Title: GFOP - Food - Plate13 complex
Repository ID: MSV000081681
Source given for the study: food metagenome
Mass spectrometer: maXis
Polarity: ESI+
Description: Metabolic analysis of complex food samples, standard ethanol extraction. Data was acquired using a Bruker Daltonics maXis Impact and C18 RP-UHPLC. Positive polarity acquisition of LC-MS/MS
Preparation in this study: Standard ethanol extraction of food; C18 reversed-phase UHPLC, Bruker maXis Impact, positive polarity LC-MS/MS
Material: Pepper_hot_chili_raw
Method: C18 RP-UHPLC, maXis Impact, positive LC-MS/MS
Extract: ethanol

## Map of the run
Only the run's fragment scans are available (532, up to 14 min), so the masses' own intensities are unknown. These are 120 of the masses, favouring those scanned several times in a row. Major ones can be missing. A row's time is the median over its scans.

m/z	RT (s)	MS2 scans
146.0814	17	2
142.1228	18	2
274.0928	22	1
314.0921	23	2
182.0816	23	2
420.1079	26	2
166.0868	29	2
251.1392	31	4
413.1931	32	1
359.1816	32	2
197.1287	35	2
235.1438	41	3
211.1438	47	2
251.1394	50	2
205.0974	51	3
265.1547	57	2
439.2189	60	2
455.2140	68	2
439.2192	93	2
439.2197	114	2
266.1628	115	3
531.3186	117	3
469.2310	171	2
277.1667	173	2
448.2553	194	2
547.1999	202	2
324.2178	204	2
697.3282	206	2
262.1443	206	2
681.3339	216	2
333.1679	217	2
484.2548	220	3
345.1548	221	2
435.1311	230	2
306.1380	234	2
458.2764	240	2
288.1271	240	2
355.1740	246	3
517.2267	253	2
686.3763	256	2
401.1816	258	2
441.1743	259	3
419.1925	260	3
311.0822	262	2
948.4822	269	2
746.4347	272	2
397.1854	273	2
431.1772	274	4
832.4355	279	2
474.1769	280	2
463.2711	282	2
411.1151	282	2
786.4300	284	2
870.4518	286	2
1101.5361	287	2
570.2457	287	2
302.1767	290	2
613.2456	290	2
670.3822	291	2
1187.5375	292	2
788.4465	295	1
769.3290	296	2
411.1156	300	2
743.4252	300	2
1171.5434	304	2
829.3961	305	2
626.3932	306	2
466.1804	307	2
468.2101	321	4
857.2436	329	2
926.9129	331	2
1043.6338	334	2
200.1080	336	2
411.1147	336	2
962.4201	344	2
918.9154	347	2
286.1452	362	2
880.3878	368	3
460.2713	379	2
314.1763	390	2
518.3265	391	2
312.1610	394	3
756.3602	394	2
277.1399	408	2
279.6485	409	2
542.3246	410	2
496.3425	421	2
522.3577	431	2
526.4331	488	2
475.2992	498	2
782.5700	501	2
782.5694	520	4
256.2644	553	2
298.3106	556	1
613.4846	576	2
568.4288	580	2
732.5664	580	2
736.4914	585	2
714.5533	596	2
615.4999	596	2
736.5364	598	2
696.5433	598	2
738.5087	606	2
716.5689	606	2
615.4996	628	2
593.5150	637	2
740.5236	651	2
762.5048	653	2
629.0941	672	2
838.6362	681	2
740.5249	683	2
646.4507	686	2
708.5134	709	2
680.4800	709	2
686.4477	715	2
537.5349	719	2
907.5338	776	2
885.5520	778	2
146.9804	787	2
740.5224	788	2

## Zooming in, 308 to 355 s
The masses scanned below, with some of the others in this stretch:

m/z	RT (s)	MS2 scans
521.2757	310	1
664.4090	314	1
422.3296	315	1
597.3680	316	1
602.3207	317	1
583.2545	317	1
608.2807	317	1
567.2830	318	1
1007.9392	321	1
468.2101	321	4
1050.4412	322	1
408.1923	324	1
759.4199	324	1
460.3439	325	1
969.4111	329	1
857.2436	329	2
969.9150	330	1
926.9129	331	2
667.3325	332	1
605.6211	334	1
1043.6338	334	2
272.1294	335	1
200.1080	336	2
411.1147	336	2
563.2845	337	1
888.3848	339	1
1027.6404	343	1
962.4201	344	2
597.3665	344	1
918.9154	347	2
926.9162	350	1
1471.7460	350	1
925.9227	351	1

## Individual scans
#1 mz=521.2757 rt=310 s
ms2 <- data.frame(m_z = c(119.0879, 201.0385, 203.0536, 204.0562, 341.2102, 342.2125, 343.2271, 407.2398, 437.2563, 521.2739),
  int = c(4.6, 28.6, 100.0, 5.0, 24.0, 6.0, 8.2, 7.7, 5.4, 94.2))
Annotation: C26H42NaO9+; most likely C26H42O9 as [M+Na]+. No structure assigned. (p = 0.97).
Peaks: 201.0385: C6H10NaO6+; 203.0536: C6H12NaO6+; 341.2102: C20H30NaO3+; 407.2398: C21H36NaO6+; 437.2563: C24H37O7+; 521.2739: C26H42NaO9+ (precursor)

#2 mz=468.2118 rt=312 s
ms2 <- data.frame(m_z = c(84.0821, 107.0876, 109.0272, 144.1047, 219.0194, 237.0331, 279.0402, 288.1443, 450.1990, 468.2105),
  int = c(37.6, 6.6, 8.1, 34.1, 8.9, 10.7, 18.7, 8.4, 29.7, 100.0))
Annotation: Neutral losses: H2O to 450.1990, C12H20O10 to 144.1047. Small ions: 84.0821 C5H10N+.

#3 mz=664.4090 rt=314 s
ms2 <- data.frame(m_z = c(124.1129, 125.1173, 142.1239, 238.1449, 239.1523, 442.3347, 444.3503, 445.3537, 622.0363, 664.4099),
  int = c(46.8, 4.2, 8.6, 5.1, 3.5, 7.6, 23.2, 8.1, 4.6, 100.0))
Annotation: Tentative composition C37H54N5O6+. (p = 0.59).
Structure candidates for C37H53N5O6 [M+H]+, most likely first: CC1CN(C(C)CO)C(=O)c2cc(NC(=O)CCCCCC(=O)Nc3ccccc3NC=O)ccc2OC1CN(C)CC1CCCCC1 (in silico) 0.12; other 0.88
Peaks: 124.1129: C8H14N+; 142.1239: C8H16NO+; 238.1449: C13H20NO3+; 239.1523: C11H19N4O2+; 442.3347: C28H44NO3+; 444.3503: C28H46NO3+; 664.4099: C37H54N5O6+ (precursor)

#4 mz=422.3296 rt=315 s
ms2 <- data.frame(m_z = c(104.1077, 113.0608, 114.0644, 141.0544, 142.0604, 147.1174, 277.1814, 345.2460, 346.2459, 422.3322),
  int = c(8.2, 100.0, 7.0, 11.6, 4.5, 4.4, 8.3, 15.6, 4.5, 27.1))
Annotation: Composition C25H44NO4+; not identified further. (p = 0.99). Class: Prenol lipids.
Peaks: 104.1077: C5H14NO+; 113.0608: C6H9O2+; 141.0544: C7H9O3+; 147.1174: C11H15+; 277.1814: C17H25O3+; 345.2460: C22H33O3+; 422.3322: C25H44NO4+ (precursor)

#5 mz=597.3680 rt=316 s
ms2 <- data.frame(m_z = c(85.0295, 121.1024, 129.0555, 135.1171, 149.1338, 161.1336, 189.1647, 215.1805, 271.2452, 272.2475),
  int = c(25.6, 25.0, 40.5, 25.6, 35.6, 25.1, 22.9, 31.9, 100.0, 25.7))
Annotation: Composition C32H53O10+; not identified further. (p = 1.00). Class: Prenol lipids.
Peaks: 85.0295: C4H5O2+; 121.1024: C9H13+; 129.0555: C6H9O3+; 135.1171: C10H15+; 149.1338: C11H17+; 161.1336: C12H17+; 189.1647: C14H21+; 215.1805: C16H23+; 271.2452: C20H31+

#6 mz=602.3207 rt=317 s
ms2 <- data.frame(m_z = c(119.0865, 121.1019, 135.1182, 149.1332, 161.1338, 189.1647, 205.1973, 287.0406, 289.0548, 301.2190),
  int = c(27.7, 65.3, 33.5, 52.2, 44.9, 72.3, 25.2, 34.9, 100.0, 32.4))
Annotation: Candidate ion formulas, none certain: C29H48NO12+, score 0.18. Small ions: 161.1338 C12H17+, 149.1332 C11H17+, 135.1182 C10H15+, 121.1019 C9H13+, 119.0865 C9H11+.

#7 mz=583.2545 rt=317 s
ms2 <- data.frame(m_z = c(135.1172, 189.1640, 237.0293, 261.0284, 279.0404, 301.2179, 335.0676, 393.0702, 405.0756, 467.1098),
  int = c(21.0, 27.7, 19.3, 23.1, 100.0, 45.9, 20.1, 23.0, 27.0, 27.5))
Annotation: Small ions: 135.1172 C10H15+.

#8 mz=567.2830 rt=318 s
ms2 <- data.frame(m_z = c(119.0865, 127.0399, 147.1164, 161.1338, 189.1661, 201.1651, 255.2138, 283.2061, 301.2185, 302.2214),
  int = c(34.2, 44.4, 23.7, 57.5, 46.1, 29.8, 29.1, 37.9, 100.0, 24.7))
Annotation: Composition C29H43O11+; not identified further. (p = 0.97).
Peaks: 119.0865: C9H11+; 127.0399: C6H7O3+; 147.1164: C11H15+; 161.1338: C12H17+; 201.1651: C15H21+; 283.2061: C20H27O+; 301.2185: C20H29O2+

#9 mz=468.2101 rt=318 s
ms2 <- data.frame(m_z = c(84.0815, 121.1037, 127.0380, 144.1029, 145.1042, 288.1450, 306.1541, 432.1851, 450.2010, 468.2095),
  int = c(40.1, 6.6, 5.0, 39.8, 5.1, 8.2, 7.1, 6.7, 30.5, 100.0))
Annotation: Tentative composition C19H34NO12+. (p = 0.60).
Peaks: 84.0815: C5H10N+; 144.1029: C7H14NO2+; 288.1450: C13H22NO6+; 306.1541: C13H24NO7+; 432.1851: C19H30NO10+; 450.2010: C19H32NO11+; 468.2095: C19H34NO12+ (precursor)

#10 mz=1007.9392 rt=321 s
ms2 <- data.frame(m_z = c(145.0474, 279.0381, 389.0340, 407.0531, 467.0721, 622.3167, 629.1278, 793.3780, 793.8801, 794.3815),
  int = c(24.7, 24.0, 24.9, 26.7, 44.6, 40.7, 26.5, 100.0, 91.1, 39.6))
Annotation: Unassigned.

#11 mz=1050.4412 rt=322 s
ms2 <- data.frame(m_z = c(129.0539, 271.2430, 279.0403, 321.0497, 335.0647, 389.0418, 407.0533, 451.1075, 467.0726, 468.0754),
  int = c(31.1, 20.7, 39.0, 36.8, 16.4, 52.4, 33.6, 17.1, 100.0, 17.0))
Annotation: No confident match or formula.

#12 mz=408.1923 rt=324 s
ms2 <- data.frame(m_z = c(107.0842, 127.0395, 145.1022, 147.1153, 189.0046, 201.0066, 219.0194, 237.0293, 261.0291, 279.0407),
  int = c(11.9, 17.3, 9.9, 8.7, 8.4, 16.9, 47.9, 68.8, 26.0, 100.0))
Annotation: Small ions: 145.1022 C11H13+.

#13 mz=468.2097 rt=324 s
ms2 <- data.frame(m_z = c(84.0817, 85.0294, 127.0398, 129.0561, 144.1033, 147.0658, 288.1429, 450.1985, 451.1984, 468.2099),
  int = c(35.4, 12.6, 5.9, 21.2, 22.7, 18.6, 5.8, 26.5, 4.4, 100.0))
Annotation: Candidate ion formulas, none certain: C23H34NO7S+, score 0.15. Neutral losses: H2O to 450.1985, C12H20O10 to 144.1033. Small ions: 144.1033 C7H14NO2+, 85.0294 C4H5O2+, 84.0817 C5H10N+.

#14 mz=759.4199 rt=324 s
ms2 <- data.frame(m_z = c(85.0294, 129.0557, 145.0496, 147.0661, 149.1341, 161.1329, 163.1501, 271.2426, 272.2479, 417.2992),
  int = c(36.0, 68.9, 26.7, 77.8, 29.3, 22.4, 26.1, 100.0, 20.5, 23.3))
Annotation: C38H63O15+; most likely C38H62O15 as [M+H]+. No structure assigned. (p = 0.85). Class: Prenol lipids.
Peaks: 85.0294: C4H5O2+; 129.0557: C6H9O3+; 145.0496: C6H9O4+; 147.0661: C6H11O4+; 149.1341: C11H17+; 161.1329: C12H17+; 271.2426: C20H31+; 417.2992: C26H41O4+

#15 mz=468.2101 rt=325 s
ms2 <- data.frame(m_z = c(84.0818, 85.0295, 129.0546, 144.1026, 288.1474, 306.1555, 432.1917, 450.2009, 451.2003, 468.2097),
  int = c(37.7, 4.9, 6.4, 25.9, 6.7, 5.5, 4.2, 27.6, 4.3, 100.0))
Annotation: Tentative composition C19H34NO12+. (p = 0.60).
Peaks: 84.0818: C5H10N+; 85.0295: C4H5O2+; 129.0546: C6H9O3+; 144.1026: C7H14NO2+; 288.1474: C13H22NO6+; 306.1555: C13H24NO7+; 450.2009: C19H32NO11+; 468.2097: C19H34NO12+ (precursor)

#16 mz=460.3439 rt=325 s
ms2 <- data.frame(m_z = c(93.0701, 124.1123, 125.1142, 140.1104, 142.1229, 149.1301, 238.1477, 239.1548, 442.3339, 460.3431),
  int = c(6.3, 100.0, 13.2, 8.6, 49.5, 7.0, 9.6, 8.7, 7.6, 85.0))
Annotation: Composition C28H46NO4+; not identified further. (p = 0.98).
Peaks: 93.0701: C7H9+; 124.1123: C8H14N+; 142.1229: C8H16NO+; 442.3339: C28H44NO3+; 460.3431: C28H46NO4+ (precursor)

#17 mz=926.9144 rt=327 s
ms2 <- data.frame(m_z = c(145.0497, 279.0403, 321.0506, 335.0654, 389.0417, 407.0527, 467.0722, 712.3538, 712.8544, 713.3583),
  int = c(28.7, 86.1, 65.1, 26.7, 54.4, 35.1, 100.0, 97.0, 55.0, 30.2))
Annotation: Unknown.

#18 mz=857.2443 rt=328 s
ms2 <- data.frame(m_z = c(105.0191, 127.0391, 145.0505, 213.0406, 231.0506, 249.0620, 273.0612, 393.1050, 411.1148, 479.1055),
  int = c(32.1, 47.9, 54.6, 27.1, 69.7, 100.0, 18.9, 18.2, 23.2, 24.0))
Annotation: Small ions: 105.0191 C3H5O4+.

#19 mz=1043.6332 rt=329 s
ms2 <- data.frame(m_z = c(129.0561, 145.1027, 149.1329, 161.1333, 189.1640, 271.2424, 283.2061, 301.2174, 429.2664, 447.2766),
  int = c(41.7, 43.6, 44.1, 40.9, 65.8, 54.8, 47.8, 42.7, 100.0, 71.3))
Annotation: Small ions: 161.1333 C12H17+, 149.1329 C11H17+, 145.1027 C11H13+.

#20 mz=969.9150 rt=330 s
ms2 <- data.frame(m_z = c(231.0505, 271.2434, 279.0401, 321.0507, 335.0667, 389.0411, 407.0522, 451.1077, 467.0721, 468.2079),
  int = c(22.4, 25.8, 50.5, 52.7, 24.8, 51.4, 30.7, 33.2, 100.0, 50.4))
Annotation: Not annotated.

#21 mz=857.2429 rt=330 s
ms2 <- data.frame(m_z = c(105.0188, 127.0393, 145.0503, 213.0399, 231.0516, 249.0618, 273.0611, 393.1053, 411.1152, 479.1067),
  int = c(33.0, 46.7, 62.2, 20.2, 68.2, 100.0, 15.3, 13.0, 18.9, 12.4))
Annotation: Small ions: 105.0188 C3H5O4+.

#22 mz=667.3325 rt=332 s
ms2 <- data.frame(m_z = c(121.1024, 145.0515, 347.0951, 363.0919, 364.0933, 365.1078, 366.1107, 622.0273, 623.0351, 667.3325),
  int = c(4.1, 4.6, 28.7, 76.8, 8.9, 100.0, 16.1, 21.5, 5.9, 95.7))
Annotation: C32H52NaO13+; most likely C32H52O13 as [M+Na]+. No structure assigned. (p = 0.94).
Peaks: 121.1024: C9H13+; 667.3325: C32H52NaO13+ (precursor)

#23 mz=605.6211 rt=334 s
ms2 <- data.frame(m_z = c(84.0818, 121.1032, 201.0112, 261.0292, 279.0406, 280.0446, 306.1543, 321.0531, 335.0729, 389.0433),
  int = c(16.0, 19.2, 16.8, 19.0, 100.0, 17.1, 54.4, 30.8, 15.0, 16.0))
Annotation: Small ions: 84.0818 C5H10N+.

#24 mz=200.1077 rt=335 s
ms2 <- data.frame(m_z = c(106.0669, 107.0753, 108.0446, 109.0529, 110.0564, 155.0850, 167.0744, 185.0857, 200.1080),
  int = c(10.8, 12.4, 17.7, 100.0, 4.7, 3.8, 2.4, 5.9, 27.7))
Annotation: Tentatively 3-(4-methylanilino)phenol, Cc1ccc(Nc2cccc(O)c2)cc1 or a related isomer (C13H13NO, [M+H]+). (p = 0.51). Class: Benzene and substituted derivatives.
Peaks: 108.0446: C6H6NO+; 109.0529: C6H7NO+•; 200.1080: C13H14NO+ (precursor)

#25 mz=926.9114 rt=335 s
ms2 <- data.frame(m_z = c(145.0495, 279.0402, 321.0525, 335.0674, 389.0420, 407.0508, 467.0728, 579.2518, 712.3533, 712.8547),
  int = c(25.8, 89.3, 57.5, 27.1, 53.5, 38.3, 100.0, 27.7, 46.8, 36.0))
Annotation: No confident match or formula.

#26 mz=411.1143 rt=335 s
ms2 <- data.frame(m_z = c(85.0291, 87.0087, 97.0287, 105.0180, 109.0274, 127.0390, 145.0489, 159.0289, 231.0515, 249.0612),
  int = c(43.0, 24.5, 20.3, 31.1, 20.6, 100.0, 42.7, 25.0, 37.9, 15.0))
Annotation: Tentative composition C15H23O13+. (p = 0.80).
Structure candidates for C15H24O14 [M+H-H2O]+, most likely first: O=C(O)CC(=O)OCC1OC(OC2C(CO)OC(O)C(O)C2O)C(O)C(O)C1O (in silico) 0.11; O=C(O)CC(=O)OCC1OC(OCC2OC(O)C(O)C(O)C2O)C(O)C(O)C1O (in silico) 0.06; other 0.83
Peaks: 85.0291: C4H5O2+; 87.0087: C3H3O3+; 97.0287: C5H5O2+; 105.0180: C3H5O4+; 127.0390: C6H7O3+; 159.0289: C6H7O5+; 231.0515: C9H11O7+; 249.0612: C9H13O8+

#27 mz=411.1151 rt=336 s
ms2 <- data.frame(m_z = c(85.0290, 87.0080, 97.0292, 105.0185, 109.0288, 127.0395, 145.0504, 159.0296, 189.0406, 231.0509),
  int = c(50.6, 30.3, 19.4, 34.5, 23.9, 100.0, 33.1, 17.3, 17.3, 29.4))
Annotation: Tentative composition C15H23O13+. (p = 0.80).
Structure candidates for C15H24O14 [M+H-H2O]+, most likely first: O=C(O)CC(=O)OCC1OC(OC2C(CO)OC(O)C(O)C2O)C(O)C(O)C1O (in silico) 0.11; O=C(O)CC(=O)OCC1OC(OCC2OC(O)C(O)C(O)C2O)C(O)C(O)C1O (in silico) 0.06; other 0.83
Peaks: 85.0290: C4H5O2+; 87.0080: C3H3O3+; 97.0292: C5H5O2+; 105.0185: C3H5O4+; 109.0288: C6H5O2+; 127.0395: C6H7O3+; 145.0504: C6H9O4+; 159.0296: C6H7O5+; 189.0406: C7H9O6+; 231.0509: C9H11O7+

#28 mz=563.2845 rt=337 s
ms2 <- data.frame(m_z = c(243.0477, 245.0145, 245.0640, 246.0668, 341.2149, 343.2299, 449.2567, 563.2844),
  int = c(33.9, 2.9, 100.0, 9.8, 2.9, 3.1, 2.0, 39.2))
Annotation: C28H44NaO10+; most likely C28H44O10 as [M+Na]+. No structure assigned. (p = 0.97).
Peaks: 243.0477: C8H12NaO7+; 245.0640: C8H14NaO7+; 563.2844: C28H44NaO10+ (precursor)

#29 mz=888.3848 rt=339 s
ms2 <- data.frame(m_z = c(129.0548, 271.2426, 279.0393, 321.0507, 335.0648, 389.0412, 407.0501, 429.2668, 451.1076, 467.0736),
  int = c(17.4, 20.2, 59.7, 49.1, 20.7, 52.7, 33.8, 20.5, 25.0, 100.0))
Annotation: Unknown.

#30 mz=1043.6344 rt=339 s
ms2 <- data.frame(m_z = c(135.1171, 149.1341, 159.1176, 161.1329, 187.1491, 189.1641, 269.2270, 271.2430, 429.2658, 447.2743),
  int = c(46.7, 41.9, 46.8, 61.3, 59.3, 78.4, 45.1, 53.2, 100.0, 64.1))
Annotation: Small ions: 161.1329 C12H17+, 159.1176 C12H15+, 149.1341 C11H17+, 135.1171 C10H15+.

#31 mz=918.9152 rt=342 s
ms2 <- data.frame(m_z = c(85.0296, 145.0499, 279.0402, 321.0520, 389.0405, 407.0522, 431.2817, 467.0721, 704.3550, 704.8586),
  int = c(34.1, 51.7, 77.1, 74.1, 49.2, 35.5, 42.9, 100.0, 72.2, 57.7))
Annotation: Small ions: 85.0296 C4H5O2+.

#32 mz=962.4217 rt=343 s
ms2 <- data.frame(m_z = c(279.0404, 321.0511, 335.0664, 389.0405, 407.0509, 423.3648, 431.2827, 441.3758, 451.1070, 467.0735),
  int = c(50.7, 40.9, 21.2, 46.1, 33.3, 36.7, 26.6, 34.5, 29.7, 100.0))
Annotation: Unknown.

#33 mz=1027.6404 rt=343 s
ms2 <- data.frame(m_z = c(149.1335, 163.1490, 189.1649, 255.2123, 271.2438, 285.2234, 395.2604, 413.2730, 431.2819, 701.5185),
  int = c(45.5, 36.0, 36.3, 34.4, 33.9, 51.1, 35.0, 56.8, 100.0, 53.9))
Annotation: Small ions: 163.1490 C12H19+, 149.1335 C11H17+.

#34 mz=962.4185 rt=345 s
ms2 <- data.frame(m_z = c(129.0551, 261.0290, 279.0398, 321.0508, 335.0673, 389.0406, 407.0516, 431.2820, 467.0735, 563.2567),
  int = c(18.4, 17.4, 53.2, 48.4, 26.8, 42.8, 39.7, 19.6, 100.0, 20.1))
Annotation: Not annotated.

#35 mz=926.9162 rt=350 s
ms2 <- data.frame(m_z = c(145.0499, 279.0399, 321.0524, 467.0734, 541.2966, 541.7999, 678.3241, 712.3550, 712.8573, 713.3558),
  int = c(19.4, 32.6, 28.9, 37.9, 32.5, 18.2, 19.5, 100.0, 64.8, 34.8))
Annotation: Unknown.

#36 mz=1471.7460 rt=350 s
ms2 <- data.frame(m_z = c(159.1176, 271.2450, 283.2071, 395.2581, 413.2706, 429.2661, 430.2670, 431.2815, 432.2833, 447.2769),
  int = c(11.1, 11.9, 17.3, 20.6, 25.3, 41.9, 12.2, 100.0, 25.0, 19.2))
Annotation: Small ions: 159.1176 C12H15+.

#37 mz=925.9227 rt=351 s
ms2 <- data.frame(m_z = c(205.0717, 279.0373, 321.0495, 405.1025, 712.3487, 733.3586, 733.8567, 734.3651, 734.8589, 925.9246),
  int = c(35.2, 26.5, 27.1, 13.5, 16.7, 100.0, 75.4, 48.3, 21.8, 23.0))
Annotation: No annotation.

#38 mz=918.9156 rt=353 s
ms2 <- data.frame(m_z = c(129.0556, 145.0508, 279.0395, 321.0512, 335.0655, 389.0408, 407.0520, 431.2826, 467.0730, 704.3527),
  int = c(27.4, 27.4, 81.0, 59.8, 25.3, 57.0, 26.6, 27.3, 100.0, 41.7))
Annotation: Not annotated.

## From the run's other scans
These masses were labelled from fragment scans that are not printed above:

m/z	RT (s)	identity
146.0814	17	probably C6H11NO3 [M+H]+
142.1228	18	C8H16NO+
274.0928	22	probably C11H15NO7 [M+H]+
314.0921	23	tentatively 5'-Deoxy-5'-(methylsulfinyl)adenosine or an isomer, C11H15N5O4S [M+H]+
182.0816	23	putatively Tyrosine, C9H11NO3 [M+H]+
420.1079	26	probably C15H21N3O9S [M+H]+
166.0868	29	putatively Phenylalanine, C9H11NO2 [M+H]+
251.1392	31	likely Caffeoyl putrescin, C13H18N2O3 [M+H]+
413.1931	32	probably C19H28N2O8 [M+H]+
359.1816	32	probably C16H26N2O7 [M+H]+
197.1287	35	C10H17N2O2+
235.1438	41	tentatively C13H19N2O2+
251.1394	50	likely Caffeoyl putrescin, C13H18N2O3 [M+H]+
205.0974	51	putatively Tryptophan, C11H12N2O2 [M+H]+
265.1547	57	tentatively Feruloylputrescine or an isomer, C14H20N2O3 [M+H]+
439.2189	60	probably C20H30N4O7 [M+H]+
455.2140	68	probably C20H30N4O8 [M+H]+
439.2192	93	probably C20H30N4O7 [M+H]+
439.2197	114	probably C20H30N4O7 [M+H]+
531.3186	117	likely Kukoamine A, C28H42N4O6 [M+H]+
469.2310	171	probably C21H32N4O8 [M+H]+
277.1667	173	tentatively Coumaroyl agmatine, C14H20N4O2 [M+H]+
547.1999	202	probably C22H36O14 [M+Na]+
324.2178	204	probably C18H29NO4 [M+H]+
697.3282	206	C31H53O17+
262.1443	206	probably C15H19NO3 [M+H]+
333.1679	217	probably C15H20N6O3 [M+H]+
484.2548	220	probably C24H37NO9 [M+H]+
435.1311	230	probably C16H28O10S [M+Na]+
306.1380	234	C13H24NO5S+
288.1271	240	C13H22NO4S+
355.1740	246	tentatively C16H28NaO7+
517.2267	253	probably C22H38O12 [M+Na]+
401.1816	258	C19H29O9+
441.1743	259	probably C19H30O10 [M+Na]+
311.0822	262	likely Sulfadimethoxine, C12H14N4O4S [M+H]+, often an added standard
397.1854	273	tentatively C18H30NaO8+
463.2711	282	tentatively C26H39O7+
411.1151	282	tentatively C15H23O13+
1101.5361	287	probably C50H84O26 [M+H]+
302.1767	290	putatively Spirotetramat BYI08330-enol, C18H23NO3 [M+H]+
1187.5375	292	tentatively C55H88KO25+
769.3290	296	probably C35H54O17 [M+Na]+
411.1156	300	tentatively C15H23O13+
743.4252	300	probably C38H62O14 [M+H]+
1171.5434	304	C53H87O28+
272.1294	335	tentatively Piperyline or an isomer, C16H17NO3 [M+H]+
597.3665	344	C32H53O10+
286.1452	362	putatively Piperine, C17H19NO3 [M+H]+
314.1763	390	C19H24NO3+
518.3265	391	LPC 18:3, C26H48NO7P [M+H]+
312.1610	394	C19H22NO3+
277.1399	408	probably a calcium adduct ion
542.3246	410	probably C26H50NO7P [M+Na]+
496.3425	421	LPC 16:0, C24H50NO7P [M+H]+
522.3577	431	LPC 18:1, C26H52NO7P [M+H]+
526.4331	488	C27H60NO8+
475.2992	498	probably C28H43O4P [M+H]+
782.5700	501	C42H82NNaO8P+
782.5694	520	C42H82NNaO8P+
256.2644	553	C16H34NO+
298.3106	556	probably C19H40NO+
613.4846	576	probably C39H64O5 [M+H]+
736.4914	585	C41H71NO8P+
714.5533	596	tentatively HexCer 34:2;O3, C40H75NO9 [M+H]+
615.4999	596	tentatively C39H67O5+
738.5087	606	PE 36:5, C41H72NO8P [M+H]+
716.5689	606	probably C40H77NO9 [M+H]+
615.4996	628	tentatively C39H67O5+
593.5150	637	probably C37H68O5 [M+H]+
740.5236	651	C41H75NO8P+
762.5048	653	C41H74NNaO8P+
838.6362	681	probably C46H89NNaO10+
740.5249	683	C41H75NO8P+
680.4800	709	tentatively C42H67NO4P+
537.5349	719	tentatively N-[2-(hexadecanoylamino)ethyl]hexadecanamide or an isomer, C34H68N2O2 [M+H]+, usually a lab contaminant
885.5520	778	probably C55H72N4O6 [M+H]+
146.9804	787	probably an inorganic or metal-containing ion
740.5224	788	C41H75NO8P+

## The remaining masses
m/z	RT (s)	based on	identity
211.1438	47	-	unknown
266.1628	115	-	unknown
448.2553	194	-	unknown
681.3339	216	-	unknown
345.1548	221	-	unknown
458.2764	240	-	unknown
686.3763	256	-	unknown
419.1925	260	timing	probably [M+H]+ of the molecule that gives 441.1743 (C19H30O10)
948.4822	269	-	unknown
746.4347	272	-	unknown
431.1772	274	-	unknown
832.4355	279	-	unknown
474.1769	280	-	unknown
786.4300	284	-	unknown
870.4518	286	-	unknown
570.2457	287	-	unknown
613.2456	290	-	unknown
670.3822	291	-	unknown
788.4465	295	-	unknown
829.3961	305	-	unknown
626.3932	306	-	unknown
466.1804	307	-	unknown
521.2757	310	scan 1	probably C26H42O9 [M+Na]+
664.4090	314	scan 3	tentatively C37H54N5O6+
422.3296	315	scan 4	C25H44NO4+
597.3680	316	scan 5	C32H53O10+
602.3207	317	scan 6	unknown
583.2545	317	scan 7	unknown
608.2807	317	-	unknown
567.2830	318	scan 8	C29H43O11+
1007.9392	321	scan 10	unknown
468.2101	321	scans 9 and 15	tentatively C19H34NO12+
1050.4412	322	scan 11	unknown
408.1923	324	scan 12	unknown
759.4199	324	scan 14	probably C38H62O15 [M+H]+
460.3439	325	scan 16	C28H46NO4+
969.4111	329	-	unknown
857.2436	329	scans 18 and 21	unknown
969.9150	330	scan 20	unknown
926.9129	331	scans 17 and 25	unknown
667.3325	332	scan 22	probably C32H52O13 [M+Na]+
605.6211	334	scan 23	unknown
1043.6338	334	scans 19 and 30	unknown
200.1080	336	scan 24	tentatively 3-(4-methylanilino)phenol or an isomer, C13H13NO [M+H]+
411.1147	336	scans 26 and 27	tentatively C15H23O13+
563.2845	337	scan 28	probably C28H44O10 [M+Na]+
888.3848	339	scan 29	unknown
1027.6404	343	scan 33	unknown
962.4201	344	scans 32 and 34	unknown
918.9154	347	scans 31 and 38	unknown
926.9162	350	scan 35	unknown
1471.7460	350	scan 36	unknown
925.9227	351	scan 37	unknown
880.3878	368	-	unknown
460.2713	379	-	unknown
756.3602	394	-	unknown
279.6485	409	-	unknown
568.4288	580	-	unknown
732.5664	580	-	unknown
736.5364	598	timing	probably [M+Na]+ of the molecule that gives 714.5533 (tentatively HexCer 34:2;O3)
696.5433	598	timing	probably [M+H-H2O]+ of the molecule that gives 714.5533 (tentatively HexCer 34:2;O3)
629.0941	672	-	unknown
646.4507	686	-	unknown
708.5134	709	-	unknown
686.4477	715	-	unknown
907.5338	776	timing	probably [M+Na]+ of the molecule that gives 885.5520 (C55H72N4O6)

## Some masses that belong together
- At 259 s, 2 masses probably come from one molecule, C19H30O10: 441.1743 [M+Na]+ and 419.1925 [M+H]+.
- At 596 s, 3 masses probably come from one molecule, tentatively HexCer 34:2;O3 (C40H75NO9): 714.5533 [M+H]+, 736.5364 [M+Na]+ and 696.5433 [M+H-H2O]+.
- At 778 s, 2 masses probably come from one molecule, C55H72N4O6: 885.5520 [M+H]+ and 907.5338 [M+Na]+.